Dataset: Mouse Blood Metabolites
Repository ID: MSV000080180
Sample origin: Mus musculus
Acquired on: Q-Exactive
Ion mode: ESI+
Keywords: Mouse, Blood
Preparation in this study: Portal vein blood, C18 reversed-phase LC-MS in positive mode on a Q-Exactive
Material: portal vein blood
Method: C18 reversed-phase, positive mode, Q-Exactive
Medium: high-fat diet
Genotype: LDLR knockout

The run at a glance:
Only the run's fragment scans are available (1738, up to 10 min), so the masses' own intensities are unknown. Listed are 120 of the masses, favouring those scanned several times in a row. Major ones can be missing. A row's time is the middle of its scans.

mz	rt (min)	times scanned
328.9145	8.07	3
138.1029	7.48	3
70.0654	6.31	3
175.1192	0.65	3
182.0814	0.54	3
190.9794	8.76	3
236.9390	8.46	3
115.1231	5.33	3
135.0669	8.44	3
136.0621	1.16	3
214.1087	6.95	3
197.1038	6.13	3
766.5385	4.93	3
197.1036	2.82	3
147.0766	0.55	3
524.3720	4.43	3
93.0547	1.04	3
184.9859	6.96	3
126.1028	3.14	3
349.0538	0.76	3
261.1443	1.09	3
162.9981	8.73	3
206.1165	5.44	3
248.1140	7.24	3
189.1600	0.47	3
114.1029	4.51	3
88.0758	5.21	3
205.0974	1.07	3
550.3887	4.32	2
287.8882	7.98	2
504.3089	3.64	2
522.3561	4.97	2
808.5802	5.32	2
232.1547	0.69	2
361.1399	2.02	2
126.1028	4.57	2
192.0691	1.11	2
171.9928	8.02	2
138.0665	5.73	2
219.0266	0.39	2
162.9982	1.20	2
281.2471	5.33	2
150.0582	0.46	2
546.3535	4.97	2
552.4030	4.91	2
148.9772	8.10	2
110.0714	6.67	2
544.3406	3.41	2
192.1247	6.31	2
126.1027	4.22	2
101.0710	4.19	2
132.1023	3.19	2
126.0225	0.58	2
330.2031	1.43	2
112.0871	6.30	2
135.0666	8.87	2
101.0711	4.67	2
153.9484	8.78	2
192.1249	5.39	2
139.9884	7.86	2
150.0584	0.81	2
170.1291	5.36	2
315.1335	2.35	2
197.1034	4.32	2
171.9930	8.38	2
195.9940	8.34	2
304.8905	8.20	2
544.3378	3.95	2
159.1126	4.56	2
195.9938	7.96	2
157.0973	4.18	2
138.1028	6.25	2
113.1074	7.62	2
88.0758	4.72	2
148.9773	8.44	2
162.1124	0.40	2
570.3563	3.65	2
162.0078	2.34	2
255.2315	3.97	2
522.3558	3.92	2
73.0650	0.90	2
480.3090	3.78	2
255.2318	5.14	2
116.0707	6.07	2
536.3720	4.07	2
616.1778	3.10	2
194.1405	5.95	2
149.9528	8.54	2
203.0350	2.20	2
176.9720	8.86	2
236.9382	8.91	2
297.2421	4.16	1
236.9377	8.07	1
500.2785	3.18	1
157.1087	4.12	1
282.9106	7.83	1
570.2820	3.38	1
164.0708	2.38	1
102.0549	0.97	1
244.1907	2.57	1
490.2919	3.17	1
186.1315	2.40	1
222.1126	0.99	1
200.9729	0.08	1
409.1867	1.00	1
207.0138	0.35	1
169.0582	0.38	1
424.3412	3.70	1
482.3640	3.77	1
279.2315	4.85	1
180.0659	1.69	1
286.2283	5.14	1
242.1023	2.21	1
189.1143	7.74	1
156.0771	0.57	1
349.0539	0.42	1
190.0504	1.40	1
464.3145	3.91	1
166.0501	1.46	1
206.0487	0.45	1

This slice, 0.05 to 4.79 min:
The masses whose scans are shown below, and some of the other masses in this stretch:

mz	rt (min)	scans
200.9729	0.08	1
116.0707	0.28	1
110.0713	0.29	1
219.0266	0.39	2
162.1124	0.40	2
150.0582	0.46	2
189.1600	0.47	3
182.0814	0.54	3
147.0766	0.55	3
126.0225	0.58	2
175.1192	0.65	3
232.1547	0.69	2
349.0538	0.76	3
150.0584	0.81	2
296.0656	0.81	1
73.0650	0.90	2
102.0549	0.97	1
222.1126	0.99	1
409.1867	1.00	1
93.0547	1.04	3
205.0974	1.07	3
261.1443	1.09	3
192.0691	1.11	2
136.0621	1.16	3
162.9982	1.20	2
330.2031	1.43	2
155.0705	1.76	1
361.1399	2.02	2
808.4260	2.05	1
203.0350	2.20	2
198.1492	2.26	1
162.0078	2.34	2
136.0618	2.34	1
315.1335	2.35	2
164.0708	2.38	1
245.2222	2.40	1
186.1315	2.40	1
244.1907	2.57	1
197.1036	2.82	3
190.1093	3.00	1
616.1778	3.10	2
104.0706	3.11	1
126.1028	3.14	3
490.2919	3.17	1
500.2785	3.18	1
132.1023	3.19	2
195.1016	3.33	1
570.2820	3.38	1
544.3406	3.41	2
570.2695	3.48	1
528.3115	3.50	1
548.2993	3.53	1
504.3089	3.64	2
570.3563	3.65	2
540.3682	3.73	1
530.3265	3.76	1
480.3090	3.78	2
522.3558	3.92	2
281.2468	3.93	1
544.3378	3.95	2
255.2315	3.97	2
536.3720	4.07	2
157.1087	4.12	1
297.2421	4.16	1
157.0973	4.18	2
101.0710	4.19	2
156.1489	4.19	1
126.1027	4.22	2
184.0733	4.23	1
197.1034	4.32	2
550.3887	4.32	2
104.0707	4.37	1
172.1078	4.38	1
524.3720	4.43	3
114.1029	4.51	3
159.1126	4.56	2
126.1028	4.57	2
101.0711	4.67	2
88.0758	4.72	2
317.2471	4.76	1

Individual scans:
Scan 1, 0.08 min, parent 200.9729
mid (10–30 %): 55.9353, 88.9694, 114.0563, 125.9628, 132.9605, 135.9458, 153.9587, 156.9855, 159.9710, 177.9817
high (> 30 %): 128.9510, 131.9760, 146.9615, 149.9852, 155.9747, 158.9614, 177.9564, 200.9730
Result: Reads as inorganic or metal-containing ion. A better scan would help confirm this. Confidence 0.78.

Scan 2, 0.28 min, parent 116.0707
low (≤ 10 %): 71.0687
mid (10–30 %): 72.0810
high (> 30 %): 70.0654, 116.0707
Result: Tentatively Proline, O=C(O)C1CCCN1 (C5H9NO2, [M+H]+). Confidence 0.65. Class: Carboxylic acids and derivatives.
Ranked candidates for C5H9NO2 [M+H]+:
Proline, O=C(O)C1CCCN1: 0.65
2-imino-3-methylbutanoic acid, CC(C)C(=N)C(=O)O: 0.04
2-(prop-1-enylamino)acetic acid, CC=CNCC(=O)O: 0.03
not listed: 0.28
Peaks:
70.0654 C4H8N+
72.0810 C4H10N+
116.0707 C5H10NO2+ precursor

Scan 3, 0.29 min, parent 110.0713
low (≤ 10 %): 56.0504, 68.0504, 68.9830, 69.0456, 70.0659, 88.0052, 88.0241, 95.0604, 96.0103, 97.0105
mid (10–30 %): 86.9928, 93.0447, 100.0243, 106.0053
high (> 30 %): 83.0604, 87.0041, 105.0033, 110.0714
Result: Ion formula probably C5H8N3+. May be an in-source fragment.

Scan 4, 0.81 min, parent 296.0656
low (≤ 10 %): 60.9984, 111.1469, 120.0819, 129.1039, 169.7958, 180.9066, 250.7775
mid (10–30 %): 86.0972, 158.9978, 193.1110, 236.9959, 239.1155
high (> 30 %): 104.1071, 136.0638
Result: Tentatively Glycero-3-phosphocholine, C[N+](C)(C)CCOP(=O)([O-])OCC(O)CO (C8H20NO6P, [M+K]+). This ion alone may not settle the call. Confidence 0.68.
Peaks:
86.0972 C5H12N+
104.1071 C5H14NO+
120.0819 C8H10N+

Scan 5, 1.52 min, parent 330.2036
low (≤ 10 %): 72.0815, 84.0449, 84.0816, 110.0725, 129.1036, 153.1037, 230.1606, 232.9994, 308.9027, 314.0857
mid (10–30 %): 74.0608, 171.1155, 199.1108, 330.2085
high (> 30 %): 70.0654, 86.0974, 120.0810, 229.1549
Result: Likely formula C15H27N3O5 ([M+H]+, ion C15H28N3O5+). Confidence 0.97. Class: Carboxylic acids and derivatives.
Ranked candidates for C15H27N3O5 [M+H]+:
Thr-Pro-Ile, CCC(C)C(NC(=O)C1CCCN1C(=O)C(N)C(C)O)C(=O)O: 0.27
Thr-Pro-Leu, CC(C)CC(NC(=O)C1CCCN1C(=O)C(N)C(C)O)C(=O)O: 0.15
not listed: 0.58
Peaks:
70.0654 C4H8N+
72.0815 C4H10N+
74.0608 C3H8NO+
84.0449 C4H6NO+
84.0816 C5H10N+
86.0974 C5H12N+
120.0810 C8H10N+
229.1549 C11H21N2O3+

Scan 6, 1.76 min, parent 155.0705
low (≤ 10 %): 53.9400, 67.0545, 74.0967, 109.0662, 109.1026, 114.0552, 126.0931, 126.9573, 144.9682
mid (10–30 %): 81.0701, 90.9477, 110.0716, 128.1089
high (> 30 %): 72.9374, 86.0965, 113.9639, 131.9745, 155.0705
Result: Losses from the precursor: C2H2O3 to 81.0701. Small ions: 114.0552 C5H8NO2+, 81.0701 C6H9+, 67.0545 C5H7+.

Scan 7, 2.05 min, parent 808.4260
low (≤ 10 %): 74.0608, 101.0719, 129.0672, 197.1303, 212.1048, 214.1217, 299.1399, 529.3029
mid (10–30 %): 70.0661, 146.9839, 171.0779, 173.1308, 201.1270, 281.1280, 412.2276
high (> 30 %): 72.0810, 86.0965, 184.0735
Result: Small ions: 101.0719 C4H9N2O+, 86.0965 C5H12N+, 74.0608 C3H8NO+, 72.0810 C4H10N+, 70.0661 C4H8N+. Possible markers: 70.0661 (proline immonium).

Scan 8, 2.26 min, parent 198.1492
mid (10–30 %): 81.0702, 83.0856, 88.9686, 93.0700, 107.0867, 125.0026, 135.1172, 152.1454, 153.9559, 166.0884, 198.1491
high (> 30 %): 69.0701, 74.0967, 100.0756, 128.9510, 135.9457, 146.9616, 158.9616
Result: Ion formula probably C11H20NO2+. A better scan would help confirm this. Some main peaks are unassigned, so the spectrum may be mixed.

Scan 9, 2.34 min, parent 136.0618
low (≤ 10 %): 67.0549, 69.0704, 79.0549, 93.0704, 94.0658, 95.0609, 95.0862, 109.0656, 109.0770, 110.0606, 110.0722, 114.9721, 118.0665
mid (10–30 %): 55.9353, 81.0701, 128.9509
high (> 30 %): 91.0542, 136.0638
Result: Ion formula probably C5H6N5+. A better scan would help confirm this.

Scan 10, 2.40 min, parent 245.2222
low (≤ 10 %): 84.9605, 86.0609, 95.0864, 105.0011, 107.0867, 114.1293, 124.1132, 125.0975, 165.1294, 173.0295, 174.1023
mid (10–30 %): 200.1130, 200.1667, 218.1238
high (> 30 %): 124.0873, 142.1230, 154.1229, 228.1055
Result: Not annotated.

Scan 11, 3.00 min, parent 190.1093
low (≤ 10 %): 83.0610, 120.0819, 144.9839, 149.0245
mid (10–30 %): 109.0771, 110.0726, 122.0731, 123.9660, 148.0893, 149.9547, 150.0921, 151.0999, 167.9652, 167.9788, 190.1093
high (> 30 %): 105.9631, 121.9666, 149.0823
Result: Ion formula probably C9H12N5+. This ion alone may not settle the call. Some main peaks are unassigned, so the spectrum may be mixed.

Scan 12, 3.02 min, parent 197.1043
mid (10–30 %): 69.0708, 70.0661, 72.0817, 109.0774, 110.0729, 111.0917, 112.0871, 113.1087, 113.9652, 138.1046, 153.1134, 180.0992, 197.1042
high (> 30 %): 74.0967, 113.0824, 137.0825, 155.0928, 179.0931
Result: Likely formula C8H12N4O2 ([M+H]+, ion C8H13N4O2+). Confidence 0.85.
Peaks:
69.0708 C5H9+
70.0661 C4H8N+
72.0817 C4H10N+
111.0917 C6H11N2+
112.0871 C5H10N3+
113.0824 C4H9N4+
137.0825 C6H9N4+
153.1134 C7H13N4+
155.0928 C6H11N4O+
179.0931 C8H11N4O+
197.1042 C8H13N4O2+ precursor

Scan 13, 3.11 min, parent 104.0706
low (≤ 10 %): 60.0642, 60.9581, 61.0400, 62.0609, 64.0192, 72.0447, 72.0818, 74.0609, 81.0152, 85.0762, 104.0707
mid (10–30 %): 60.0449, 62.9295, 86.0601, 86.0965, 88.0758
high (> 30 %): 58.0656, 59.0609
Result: Likely formula C4H9NO2 ([M+H]+, ion C4H10NO2+).

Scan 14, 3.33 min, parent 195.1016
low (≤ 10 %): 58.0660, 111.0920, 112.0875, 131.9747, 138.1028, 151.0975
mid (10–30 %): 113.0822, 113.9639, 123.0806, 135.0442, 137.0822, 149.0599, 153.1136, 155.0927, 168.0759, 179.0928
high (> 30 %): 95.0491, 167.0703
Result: Likely formula C11H14O3 ([M+H]+, ion C11H15O3+). Confidence 0.90.
Ranked candidates for C11H14O3 [M+H]+:
Butyl paraben, CCCCOC(=O)c1ccc(O)cc1: 0.06
Ethyl 4-ethoxybenzoate, CCOC(=O)c1ccc(OCC)cc1: 0.04
not listed: 0.90
Peaks:
95.0491 C6H7O+
123.0806 C8H11O+
135.0442 C8H7O2+
149.0599 C9H9O2+
167.0703 C9H11O3+

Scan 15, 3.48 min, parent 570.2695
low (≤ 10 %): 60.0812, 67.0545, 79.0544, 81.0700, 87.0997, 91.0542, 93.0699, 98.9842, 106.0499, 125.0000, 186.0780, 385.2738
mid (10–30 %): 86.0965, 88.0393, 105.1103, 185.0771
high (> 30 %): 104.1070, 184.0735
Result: Small ions: 106.0499 C3H8NO3+, 104.1070 C5H14NO+, 88.0393 C3H6NO2+, 86.0965 C5H12N+, 60.0812 C3H10N+. Possible markers: 104.1070 (choline).

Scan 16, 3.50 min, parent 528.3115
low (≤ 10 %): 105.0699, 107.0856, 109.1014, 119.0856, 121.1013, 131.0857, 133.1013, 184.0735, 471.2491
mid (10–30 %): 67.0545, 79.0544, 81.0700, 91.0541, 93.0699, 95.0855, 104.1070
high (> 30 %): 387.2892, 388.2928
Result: Composition C27H47NO7P+; not identified further. Confidence 0.99. Class: Glycerophospholipids.
Peaks:
67.0545 C5H7+
79.0544 C6H7+
81.0700 C6H9+
91.0541 C7H7+
93.0699 C7H9+
95.0855 C7H11+
104.1070 C5H14NO+
105.0699 C8H9+
107.0856 C8H11+
109.1014 C8H13+
119.0856 C9H11+
121.1013 C9H13+
131.0857 C10H11+
133.1013 C10H13+
184.0735 C5H15NO4P+
387.2892 C25H39O3+
471.2491 C24H40O7P+

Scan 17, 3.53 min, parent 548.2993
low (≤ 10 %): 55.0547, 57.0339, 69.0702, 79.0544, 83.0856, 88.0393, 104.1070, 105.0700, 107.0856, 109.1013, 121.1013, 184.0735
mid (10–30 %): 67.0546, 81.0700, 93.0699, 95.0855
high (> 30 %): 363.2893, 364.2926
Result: Composition C26H47NO9P+; not identified further. Confidence 0.93. Class: Glycerophospholipids.
Peaks:
55.0547 C4H7+
57.0339 C3H5O+
67.0546 C5H7+
69.0702 C5H9+
79.0544 C6H7+
81.0700 C6H9+
83.0856 C6H11+
88.0393 C3H6NO2+
93.0699 C7H9+
95.0855 C7H11+
104.1070 C5H14NO+
105.0700 C8H9+
107.0856 C8H11+
109.1013 C8H13+
121.1013 C9H13+
184.0735 C5H15NO4P+
363.2893 C23H39O3+

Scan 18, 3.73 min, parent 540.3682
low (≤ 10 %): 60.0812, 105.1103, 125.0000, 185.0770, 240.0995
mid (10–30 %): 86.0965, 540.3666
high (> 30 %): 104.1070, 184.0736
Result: Likely formula C26H54NO8P ([M+H]+, ion C26H55NO8P+). Confidence 0.94. Class: Glycerophospholipids.
Peaks:
60.0812 C3H10N+
86.0965 C5H12N+
104.1070 C5H14NO+
125.0000 C2H6O4P+
184.0736 C5H15NO4P+
540.3666 C26H55NO8P+ precursor

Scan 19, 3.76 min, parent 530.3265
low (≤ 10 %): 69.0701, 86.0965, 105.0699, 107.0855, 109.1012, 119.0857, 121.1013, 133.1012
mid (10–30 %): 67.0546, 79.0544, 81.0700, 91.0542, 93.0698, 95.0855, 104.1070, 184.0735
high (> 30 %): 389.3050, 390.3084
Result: Composition C27H49NO7P+; not identified further. Confidence 1.00. Class: Glycerophospholipids.
Peaks:
67.0546 C5H7+
69.0701 C5H9+
79.0544 C6H7+
81.0700 C6H9+
86.0965 C5H12N+
91.0542 C7H7+
93.0698 C7H9+
95.0855 C7H11+
104.1070 C5H14NO+
105.0699 C8H9+
107.0855 C8H11+
109.1012 C8H13+
119.0857 C9H11+
121.1013 C9H13+
133.1012 C10H13+
184.0735 C5H15NO4P+
389.3050 C25H41O3+

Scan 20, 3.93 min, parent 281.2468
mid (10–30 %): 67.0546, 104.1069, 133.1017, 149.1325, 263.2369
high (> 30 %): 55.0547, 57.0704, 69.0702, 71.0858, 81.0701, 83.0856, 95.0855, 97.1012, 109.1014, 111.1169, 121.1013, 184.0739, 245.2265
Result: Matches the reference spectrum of FA 18:2: C18H32O2, ion [M+H]+. Belongs to fatty acid.
Peaks:
57.0704 C4H9+
67.0546 C5H7+
69.0702 C5H9+
71.0858 C5H11+
81.0701 C6H9+
83.0856 C6H11+
95.0855 C7H11+
97.1012 C7H13+
109.1014 C8H13+
111.1169 C8H15+
121.1013 C9H13+
133.1017 C10H13+
149.1325 C11H17+
245.2265 C18H29+
263.2369 C18H31O+

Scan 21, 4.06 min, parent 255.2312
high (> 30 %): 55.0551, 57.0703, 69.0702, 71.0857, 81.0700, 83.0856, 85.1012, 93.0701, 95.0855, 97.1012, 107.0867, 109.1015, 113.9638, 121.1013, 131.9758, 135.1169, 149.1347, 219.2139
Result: Small ions: 109.1015 C8H13+, 97.1012 C7H13+, 95.0855 C7H11+, 85.1012 C6H13+, 83.0856 C6H11+, 81.0700 C6H9+, 71.0857 C5H11+, 69.0702 C5H9+, 57.0703 C4H9+, 55.0551 C4H7+.

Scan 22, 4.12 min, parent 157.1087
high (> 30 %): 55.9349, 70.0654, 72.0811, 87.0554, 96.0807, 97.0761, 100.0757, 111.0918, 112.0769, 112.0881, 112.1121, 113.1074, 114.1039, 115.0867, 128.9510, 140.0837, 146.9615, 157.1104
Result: Ion formula probably C6H13N4O+.

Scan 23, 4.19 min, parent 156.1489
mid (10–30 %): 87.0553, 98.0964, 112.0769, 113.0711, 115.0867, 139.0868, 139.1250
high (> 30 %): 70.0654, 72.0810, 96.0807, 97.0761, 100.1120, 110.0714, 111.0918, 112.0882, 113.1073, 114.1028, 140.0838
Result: Ion formula probably C8H18N3+. Confidence 0.76.
Peaks:
70.0654 C4H8N+
72.0810 C4H10N+
96.0807 C6H10N+
97.0761 C5H9N2+
98.0964 C6H12N+
100.1120 C6H14N+
111.0918 C6H11N2+
113.1073 C6H13N2+
114.1028 C5H12N3+

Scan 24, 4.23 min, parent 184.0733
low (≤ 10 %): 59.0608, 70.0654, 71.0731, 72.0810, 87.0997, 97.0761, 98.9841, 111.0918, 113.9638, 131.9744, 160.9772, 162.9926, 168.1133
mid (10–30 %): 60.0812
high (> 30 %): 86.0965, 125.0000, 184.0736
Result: Composition C5H15NO4P+; not identified further. May be an in-source fragment. Confidence 1.00.
Peaks:
60.0812 C3H10N+
72.0810 C4H10N+
86.0965 C5H12N+
125.0000 C2H6O4P+
184.0736 C5H15NO4P+ precursor

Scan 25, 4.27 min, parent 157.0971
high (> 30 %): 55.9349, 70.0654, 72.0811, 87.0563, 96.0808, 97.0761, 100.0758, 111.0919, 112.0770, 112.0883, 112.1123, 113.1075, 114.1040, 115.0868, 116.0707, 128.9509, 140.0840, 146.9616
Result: Composition C7H13N2O2+; not identified further. Confidence 0.99.
Peaks:
70.0654 C4H8N+
72.0811 C4H10N+
87.0563 C3H7N2O+
96.0808 C6H10N+
97.0761 C5H9N2+
100.0758 C5H10NO+
111.0919 C6H11N2+
113.1075 C6H13N2+
115.0868 C5H11N2O+
116.0707 C5H10NO2+

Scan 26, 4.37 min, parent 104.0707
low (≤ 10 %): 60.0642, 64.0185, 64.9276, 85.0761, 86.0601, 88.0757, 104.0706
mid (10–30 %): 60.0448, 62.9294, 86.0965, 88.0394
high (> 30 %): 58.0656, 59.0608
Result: Likely formula C4H9NO2 ([M+H]+, ion C4H10NO2+). Confidence 0.93.
Peaks:
58.0656 C3H8N+
60.0448 C2H6NO+
86.0601 C4H8NO+
88.0394 C3H6NO2+
104.0706 C4H10NO2+ precursor

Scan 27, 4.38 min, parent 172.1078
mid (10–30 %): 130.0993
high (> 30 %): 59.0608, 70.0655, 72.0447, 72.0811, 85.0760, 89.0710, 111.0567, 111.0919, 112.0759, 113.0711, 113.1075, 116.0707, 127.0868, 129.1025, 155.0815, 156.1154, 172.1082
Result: Likely formula C7H13N3O2 ([M+H]+, ion C7H14N3O2+). Confidence 0.82.
Peaks:
59.0608 C2H7N2+
70.0655 C4H8N+
72.0447 C3H6NO+
72.0811 C4H10N+
85.0760 C4H9N2+
89.0710 C3H9N2O+
111.0919 C6H11N2+
112.0759 C6H10NO+
113.0711 C5H9N2O+
113.1075 C6H13N2+
116.0707 C5H10NO2+
127.0868 C6H11N2O+
129.1025 C6H13N2O+
155.0815 C7H11N2O2+
172.1082 C7H14N3O2+ precursor

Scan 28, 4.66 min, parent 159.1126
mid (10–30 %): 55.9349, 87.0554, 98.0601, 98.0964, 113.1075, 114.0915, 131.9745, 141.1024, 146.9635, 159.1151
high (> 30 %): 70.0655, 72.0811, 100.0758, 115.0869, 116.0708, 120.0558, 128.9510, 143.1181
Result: Likely formula C7H14N2O2 ([M+H]+, ion C7H15N2O2+). Confidence 0.95.
Ranked candidates for C7H14N2O2 [M+H]+:
CC(=O)C(=O)NCCCCN (in silico): 0.15
CC(=N)CCCC(N)C(=O)O (in silico): 0.03
not listed: 0.82
Peaks:
70.0655 C4H8N+
72.0811 C4H10N+
87.0554 C3H7N2O+
98.0601 C5H8NO+
98.0964 C6H12N+
100.0758 C5H10NO+
113.1075 C6H13N2+
114.0915 C6H12NO+
115.0869 C5H11N2O+
116.0708 C5H10NO2+
141.1024 C7H13N2O+

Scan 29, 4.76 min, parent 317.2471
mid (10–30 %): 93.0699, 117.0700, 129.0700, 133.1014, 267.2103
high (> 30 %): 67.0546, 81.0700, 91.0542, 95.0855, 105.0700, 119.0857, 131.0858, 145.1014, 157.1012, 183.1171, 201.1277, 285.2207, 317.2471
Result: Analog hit: FA 20:4;O | [M+H-H2O]+ | delta +14.0157 | +CH2. (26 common, 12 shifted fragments) Ion formula C21H33O2+. Most simply one more CH2 (methylated form or homolog), position undetermined. Treat the relationship as a lead only.
Peaks:
67.0546 C5H7+
81.0700 C6H9+
91.0542 C7H7+
93.0699 C7H9+
95.0855 C7H11+
105.0700 C8H9+
117.0700 C9H9+
119.0857 C9H11+
129.0700 C10H9+
131.0858 C10H11+
133.1014 C10H13+
145.1014 C11H13+
157.1012 C12H13+
201.1277 C14H17O+
267.2103 C20H27+
285.2207 C20H29O+
317.2471 C21H33O2+ precursor

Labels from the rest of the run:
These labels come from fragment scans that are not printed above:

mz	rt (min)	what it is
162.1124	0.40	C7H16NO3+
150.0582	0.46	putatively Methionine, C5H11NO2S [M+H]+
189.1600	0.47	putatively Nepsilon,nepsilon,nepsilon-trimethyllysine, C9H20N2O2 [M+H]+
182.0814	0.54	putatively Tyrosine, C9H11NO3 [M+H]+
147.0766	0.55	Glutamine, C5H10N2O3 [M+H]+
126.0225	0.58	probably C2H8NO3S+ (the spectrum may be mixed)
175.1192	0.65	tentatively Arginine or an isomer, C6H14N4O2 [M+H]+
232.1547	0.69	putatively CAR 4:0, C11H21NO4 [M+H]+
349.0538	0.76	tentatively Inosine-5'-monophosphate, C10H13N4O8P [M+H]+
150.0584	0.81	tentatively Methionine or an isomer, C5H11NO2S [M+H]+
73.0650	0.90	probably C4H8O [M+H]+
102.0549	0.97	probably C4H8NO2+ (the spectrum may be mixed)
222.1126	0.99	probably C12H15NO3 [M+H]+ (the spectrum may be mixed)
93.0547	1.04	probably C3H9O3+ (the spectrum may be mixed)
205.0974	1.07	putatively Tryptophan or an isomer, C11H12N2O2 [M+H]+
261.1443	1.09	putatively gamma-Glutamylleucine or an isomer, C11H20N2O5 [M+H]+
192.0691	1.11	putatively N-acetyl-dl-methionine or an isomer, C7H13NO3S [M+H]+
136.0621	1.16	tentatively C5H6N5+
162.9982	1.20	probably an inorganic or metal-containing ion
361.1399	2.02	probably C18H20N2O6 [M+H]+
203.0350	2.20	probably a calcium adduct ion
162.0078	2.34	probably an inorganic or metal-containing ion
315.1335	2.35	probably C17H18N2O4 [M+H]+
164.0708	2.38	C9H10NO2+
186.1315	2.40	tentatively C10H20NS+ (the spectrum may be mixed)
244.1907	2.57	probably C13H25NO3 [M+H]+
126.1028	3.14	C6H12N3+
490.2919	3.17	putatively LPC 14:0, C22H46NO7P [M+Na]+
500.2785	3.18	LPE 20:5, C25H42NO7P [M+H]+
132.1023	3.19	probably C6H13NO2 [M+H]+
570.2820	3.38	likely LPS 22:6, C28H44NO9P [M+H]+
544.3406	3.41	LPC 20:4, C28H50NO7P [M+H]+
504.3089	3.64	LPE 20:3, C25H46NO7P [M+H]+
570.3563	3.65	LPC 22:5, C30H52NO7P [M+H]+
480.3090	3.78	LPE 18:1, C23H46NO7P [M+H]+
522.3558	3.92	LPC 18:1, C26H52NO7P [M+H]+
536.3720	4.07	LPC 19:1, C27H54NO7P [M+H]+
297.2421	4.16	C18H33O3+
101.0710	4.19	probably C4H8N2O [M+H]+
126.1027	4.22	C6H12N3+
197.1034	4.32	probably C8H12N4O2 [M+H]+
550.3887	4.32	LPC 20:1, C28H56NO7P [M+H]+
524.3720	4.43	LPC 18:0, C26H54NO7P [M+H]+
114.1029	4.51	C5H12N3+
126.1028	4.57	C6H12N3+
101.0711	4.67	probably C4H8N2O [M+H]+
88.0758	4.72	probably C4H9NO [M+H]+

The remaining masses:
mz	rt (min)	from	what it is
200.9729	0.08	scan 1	probably an inorganic or metal-containing ion
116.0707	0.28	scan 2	tentatively Proline, C5H9NO2 [M+H]+
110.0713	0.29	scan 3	tentatively C5H8N3+
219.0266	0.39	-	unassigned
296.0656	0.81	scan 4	tentatively Glycero-3-phosphocholine, C8H20NO6P [M+K]+
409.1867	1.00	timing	probably [2M+H]+ of the molecule that gives 205.0974 (putatively Tryptophan or an isomer)
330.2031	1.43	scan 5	probably C15H27N3O5 [M+H]+
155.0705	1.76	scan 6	unassigned
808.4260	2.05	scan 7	unassigned
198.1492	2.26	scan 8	tentatively C11H20NO2+ (the spectrum may be mixed)
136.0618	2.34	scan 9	tentatively C5H6N5+
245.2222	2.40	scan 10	unassigned
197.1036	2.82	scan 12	probably C8H12N4O2 [M+H]+
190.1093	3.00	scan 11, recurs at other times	tentatively C9H12N5+ (the spectrum may be mixed) (perhaps background, or a peak's tail)
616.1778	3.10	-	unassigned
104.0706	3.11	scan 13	probably C4H9NO2 [M+H]+
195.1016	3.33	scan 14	probably C11H14O3 [M+H]+
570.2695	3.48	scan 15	unassigned
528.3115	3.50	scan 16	C27H47NO7P+
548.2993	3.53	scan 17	C26H47NO9P+
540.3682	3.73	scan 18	probably C26H54NO8P [M+H]+
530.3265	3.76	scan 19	C27H49NO7P+
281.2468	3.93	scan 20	putatively FA 18:2, C18H32O2 [M+H]+
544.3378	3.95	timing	probably [M+Na]+ of the molecule that gives 522.3558 (LPC 18:1)
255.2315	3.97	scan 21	unassigned
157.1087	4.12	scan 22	tentatively C6H13N4O+
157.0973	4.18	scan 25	C7H13N2O2+
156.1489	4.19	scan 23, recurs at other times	tentatively C8H18N3+ (perhaps background, or a peak's tail)
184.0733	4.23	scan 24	C5H15NO4P+
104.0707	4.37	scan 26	probably C4H9NO2 [M+H]+
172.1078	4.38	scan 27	probably C7H13N3O2 [M+H]+
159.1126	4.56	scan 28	probably C7H14N2O2 [M+H]+
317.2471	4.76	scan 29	C21H33O2+

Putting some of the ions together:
- At 1.07 min, 2 masses probably come from one molecule, putatively Tryptophan or an isomer (C11H12N2O2): 205.0974 [M+H]+ and 409.1867 [2M+H]+.
- At 3.92 min, 2 masses probably come from one molecule, LPC 18:1 (C26H52NO7P): 522.3558 [M+H]+ and 544.3378 [M+Na]+.